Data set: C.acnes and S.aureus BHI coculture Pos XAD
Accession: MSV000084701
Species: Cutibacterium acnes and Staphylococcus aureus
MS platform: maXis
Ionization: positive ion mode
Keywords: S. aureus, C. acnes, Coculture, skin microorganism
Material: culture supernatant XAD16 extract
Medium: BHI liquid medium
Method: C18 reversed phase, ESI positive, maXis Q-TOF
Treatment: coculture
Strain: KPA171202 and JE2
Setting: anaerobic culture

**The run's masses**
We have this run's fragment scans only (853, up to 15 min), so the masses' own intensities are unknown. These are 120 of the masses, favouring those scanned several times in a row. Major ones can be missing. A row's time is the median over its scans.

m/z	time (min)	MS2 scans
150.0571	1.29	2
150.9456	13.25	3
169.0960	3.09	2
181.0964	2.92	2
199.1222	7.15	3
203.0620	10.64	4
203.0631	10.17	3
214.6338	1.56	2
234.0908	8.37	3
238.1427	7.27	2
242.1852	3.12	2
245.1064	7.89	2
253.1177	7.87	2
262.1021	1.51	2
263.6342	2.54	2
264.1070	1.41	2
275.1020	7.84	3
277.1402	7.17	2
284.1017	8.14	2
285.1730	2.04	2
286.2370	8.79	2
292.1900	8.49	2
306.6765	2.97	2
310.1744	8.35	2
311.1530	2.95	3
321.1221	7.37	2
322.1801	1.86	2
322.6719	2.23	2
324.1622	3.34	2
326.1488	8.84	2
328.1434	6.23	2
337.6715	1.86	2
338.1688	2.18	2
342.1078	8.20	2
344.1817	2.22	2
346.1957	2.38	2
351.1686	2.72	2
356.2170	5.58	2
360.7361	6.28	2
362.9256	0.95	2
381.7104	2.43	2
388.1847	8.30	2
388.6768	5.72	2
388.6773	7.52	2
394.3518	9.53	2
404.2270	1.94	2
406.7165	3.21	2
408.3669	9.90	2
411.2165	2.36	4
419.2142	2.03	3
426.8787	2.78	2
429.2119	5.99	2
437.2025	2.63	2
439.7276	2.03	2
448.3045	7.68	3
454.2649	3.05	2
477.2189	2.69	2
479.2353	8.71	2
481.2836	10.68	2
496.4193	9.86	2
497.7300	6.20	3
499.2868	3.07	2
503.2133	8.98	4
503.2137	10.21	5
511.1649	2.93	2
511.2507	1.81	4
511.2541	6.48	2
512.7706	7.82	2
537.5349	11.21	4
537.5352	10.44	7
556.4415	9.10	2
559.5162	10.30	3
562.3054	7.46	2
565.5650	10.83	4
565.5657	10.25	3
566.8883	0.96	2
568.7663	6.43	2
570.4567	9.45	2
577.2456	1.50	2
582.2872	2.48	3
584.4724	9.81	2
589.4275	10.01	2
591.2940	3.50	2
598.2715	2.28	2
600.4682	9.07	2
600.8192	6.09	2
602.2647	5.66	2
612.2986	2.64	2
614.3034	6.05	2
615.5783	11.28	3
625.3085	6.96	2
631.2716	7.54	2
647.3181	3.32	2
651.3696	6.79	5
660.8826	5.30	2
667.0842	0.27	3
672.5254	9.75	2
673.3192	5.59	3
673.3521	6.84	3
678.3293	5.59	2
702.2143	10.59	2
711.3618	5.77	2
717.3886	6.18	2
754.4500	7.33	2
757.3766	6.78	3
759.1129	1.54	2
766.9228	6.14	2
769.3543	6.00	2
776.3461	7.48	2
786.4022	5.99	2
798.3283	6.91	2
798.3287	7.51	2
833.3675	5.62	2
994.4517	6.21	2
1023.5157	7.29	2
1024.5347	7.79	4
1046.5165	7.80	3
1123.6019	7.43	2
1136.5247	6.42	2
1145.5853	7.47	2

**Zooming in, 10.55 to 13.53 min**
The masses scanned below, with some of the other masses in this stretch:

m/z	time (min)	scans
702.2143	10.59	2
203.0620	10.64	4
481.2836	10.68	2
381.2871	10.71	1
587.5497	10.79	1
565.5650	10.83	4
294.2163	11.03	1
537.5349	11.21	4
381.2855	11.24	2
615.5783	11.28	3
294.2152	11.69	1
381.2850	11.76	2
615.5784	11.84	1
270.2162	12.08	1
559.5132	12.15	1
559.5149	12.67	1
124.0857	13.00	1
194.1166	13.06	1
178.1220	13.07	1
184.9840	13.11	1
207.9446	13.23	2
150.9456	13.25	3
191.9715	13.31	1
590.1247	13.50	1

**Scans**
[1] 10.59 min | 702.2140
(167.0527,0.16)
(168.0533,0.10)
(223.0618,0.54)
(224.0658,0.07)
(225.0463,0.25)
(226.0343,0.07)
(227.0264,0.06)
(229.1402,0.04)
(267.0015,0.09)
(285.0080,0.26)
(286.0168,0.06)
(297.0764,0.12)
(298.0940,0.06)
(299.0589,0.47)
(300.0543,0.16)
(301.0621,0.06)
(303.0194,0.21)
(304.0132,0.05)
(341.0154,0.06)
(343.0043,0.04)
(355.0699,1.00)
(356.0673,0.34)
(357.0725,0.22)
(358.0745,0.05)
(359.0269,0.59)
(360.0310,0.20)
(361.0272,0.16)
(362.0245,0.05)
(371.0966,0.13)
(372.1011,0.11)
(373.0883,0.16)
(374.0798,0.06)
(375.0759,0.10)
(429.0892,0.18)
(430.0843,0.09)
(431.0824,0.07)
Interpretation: Likely siloxane background ion.

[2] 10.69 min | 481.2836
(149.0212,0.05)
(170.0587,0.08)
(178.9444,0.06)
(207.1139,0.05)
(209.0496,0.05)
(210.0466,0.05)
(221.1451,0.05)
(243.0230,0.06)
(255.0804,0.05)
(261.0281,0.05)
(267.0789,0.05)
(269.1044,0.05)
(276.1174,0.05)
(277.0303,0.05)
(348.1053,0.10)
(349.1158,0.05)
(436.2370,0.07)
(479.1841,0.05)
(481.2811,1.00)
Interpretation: Best ion formula, uncertain: C28H43NaO3P+. This ion alone may not settle the call.

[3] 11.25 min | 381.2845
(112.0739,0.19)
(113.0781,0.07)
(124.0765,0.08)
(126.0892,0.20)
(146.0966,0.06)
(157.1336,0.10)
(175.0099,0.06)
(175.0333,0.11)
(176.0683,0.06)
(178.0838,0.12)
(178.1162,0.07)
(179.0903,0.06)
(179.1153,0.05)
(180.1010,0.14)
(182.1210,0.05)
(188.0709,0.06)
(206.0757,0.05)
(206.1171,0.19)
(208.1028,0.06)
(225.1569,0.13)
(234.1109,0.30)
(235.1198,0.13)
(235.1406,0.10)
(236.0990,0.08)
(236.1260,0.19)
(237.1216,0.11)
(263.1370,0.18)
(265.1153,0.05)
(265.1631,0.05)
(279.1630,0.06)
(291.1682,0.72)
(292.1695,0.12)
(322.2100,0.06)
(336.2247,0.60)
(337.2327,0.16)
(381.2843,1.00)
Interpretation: C20H37N4O3+; most likely C20H36N4O3 as [M+H]+. No structure assigned.

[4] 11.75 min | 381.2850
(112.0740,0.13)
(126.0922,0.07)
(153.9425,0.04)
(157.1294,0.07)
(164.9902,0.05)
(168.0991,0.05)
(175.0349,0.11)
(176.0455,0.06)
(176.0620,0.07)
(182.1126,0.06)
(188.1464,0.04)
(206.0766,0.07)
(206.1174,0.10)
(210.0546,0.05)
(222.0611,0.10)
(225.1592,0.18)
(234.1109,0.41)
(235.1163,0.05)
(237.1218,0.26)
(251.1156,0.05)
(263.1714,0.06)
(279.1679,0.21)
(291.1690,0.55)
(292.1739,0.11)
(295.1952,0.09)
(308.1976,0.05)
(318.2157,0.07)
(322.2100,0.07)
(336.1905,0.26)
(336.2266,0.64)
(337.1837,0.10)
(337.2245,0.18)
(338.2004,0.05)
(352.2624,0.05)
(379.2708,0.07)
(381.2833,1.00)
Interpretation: Best ion formula, uncertain: C20H37N4O3+.

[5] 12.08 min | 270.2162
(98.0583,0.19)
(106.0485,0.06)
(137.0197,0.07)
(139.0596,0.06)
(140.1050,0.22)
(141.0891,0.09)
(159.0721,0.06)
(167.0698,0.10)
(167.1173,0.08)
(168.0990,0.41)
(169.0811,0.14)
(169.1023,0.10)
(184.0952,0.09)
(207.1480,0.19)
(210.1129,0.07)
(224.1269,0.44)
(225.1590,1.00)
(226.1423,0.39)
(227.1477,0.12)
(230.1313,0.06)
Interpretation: Best ion formula, uncertain: C14H28N3O2+. The call may need more than this one scan. Much of the strong signal is not assigned to this ion.

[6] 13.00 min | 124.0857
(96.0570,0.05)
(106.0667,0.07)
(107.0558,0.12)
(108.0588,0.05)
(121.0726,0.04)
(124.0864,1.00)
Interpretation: Ion formula C6H10N3+; adduct and structure open. This scan alone may not settle the call.

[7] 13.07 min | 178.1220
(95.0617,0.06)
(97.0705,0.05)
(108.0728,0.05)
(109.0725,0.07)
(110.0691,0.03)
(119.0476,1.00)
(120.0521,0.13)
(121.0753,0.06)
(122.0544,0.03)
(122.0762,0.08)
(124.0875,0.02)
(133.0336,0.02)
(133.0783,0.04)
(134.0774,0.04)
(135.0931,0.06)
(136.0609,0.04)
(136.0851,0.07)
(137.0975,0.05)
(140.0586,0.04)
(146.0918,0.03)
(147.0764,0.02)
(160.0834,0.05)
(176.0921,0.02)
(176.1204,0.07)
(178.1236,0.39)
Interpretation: Best ion formula, uncertain: C11H16NO+.
Assigned peaks: 119.0476: C8H7O+ (loss of C3H9N)

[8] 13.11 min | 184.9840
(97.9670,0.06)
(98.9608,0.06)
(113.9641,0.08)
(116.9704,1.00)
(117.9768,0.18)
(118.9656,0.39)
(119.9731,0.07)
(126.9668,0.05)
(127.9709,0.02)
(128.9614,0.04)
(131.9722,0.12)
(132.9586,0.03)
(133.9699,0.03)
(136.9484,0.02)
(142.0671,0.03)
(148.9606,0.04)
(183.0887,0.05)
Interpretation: Likely inorganic or metal-containing ion.

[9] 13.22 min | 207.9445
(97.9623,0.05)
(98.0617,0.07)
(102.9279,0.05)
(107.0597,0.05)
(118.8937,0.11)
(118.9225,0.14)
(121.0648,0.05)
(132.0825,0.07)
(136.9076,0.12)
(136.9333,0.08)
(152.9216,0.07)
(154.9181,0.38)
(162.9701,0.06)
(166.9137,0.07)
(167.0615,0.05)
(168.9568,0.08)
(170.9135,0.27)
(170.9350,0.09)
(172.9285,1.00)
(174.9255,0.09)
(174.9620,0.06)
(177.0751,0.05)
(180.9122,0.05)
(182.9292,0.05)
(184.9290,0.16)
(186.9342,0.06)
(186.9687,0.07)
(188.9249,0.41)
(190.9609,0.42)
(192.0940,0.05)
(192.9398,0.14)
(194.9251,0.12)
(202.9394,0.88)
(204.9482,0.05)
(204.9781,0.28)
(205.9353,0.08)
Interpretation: Likely inorganic or metal-containing ion.

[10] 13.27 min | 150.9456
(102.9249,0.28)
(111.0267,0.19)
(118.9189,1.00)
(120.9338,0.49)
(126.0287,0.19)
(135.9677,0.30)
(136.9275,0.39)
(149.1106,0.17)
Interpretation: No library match. No formula scored well. Neutral losses: CH2O to 120.9338, CH4O to 118.9189.

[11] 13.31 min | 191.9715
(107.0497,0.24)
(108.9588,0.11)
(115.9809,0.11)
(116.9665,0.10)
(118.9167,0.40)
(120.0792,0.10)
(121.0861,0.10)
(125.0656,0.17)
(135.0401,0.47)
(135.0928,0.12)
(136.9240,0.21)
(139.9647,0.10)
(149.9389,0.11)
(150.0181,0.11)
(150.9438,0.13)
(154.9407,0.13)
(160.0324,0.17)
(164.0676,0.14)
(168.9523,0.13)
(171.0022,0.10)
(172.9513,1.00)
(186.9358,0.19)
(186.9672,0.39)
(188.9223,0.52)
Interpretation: Likely inorganic or metal-containing ion.

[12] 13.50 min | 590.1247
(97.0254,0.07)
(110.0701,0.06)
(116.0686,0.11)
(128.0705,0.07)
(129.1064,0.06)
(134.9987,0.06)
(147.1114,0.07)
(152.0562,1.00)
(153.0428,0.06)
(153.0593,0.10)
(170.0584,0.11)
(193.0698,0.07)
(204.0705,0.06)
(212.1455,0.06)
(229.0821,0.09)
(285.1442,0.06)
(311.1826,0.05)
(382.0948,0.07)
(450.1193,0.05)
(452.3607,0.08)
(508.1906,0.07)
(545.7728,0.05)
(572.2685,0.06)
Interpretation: C19H25N7O13P+; most likely C19H24N7O13P as [M+H]+. No structure assigned. This scan alone may not settle the call.
Candidates for C19H24N7O13P [M+H]+, with the chance of each: 0.14 Nc1nc2c(ncn2C2OC(CO)C(OP(=O)(O)OCC3OC(n4ccc(=O)[nH]c4=O)C(O)C3O)C2O)c(=O)[nH]1 | 0.09 Nc1nc2c(ncn2C2OC(COP(=O)(O)OC3C(CO)OC(n4ccc(=O)[nH]c4=O)C3O)C(O)C2O)c(=O)[nH]1 | 0.06 N=c1nc(O)c2ncn(C3OC(COP(=O)(O)OC4C(O)C(CO)OC4n4ccc(O)nc4=O)C(O)C3O)c2[nH]1 | 0.04 Nc1nc2c(ncn2C2OC(CO)C(OP(=O)(O)OC3C(CO)OC(n4ccc(=O)[nH]c4=O)C3O)C2O)c(=O)[nH]1 | 0.04 Nc1nc2c(ncn2C2OC(CO)C(OP(=O)(O)OC3C(O)C(CO)OC3n3ccc(=O)[nH]c3=O)C2O)c(=O)[nH]1 | 0.63 other
Assigned peaks: 110.0701: C5H8N3+ | 128.0705: C6H10NO2+ | 147.1114: C6H15N2O2+ | 204.0705: C5H10N5O4+

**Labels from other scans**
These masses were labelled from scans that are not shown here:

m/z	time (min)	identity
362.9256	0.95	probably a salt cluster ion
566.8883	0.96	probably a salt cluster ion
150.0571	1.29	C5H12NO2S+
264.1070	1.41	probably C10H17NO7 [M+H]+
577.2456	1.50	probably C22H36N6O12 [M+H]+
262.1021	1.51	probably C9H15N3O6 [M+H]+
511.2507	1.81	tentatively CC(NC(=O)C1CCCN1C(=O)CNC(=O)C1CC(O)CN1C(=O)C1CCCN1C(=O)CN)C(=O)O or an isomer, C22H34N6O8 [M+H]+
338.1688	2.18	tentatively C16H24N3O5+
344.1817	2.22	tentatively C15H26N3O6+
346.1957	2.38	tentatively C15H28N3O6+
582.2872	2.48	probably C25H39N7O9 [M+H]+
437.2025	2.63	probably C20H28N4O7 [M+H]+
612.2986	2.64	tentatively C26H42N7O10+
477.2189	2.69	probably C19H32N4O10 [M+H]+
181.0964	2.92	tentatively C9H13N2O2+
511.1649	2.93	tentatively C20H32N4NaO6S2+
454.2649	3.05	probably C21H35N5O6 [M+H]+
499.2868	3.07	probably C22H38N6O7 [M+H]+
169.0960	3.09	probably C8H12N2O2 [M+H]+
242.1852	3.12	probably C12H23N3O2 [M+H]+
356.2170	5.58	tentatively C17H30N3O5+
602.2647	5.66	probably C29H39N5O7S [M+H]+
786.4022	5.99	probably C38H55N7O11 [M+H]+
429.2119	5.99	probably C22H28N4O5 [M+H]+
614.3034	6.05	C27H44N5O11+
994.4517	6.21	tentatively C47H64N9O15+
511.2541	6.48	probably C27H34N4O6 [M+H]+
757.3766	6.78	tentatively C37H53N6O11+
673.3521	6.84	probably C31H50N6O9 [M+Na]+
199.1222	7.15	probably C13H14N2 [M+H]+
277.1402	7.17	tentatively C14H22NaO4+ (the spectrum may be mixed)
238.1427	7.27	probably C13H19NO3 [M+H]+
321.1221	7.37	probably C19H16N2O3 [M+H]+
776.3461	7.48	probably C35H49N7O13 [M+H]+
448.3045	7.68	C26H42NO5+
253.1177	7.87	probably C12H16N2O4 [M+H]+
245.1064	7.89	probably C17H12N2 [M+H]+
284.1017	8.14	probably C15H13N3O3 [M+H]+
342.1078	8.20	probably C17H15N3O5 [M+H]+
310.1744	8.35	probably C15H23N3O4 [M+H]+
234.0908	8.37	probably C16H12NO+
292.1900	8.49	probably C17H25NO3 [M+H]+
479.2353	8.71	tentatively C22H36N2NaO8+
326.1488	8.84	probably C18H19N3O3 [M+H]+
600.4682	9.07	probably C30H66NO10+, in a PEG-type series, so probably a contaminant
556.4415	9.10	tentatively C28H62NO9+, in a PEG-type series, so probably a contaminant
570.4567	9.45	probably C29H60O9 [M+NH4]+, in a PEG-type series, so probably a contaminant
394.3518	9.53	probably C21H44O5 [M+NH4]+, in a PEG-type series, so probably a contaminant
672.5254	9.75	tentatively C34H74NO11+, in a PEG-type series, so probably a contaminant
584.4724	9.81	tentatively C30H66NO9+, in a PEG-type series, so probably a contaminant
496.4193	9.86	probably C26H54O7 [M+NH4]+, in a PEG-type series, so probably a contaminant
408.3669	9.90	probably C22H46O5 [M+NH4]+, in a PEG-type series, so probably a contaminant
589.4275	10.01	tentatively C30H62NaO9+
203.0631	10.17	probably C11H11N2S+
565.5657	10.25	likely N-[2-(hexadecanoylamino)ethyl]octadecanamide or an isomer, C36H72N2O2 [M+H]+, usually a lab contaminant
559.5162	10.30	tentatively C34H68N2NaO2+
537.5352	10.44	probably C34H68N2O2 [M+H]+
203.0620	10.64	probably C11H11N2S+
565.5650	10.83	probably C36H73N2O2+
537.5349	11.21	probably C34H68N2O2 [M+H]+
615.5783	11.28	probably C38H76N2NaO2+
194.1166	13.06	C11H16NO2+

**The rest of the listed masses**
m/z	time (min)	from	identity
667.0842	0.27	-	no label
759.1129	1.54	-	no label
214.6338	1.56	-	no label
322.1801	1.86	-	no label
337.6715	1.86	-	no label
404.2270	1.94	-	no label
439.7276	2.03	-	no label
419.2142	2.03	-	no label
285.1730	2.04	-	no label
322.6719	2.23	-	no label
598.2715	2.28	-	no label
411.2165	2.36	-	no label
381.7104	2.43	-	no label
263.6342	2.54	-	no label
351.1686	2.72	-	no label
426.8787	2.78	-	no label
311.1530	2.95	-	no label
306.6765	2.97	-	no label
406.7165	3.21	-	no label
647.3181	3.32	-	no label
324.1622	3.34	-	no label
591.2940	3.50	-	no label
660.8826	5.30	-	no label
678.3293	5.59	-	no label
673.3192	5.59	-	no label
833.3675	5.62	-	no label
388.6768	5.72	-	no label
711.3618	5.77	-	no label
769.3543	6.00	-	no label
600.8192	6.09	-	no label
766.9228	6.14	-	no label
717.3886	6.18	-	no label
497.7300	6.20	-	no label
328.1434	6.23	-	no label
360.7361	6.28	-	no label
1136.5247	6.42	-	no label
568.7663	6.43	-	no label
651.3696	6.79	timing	probably [M+H]+ of the molecule that gives 673.3521 (C31H50N6O9)
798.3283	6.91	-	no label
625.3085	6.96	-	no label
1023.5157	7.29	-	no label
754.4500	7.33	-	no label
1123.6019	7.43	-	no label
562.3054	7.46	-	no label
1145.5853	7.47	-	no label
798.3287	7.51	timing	probably [M+Na]+ of the molecule that gives 776.3461 (C35H49N7O13)
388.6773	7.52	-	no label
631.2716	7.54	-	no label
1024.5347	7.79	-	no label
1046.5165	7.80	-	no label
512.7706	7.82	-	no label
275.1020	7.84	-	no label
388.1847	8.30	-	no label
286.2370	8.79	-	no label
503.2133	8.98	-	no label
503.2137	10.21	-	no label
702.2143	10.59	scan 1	probably a siloxane background ion
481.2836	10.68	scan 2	tentatively C28H43NaO3P+
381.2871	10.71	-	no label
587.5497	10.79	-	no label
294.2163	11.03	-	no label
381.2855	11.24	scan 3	probably C20H36N4O3 [M+H]+
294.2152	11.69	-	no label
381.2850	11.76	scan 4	tentatively C20H37N4O3+
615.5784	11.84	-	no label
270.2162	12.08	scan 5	tentatively C14H28N3O2+ (the spectrum may be mixed)
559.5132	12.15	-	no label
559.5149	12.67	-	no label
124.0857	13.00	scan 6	probably C6H10N3+
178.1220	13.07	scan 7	tentatively C11H16NO+
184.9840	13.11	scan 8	probably an inorganic or metal-containing ion
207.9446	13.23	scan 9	probably an inorganic or metal-containing ion
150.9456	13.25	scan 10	no label
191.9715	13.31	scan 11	probably an inorganic or metal-containing ion
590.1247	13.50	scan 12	probably C19H24N7O13P [M+H]+

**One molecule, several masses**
- At 6.84 min, 2 masses probably come from one molecule, C31H50N6O9: 673.3521 [M+Na]+ and 651.3696 [M+H]+.
- At 7.48 min, 2 masses probably come from one molecule, C35H49N7O13: 776.3461 [M+H]+ and 798.3287 [M+Na]+.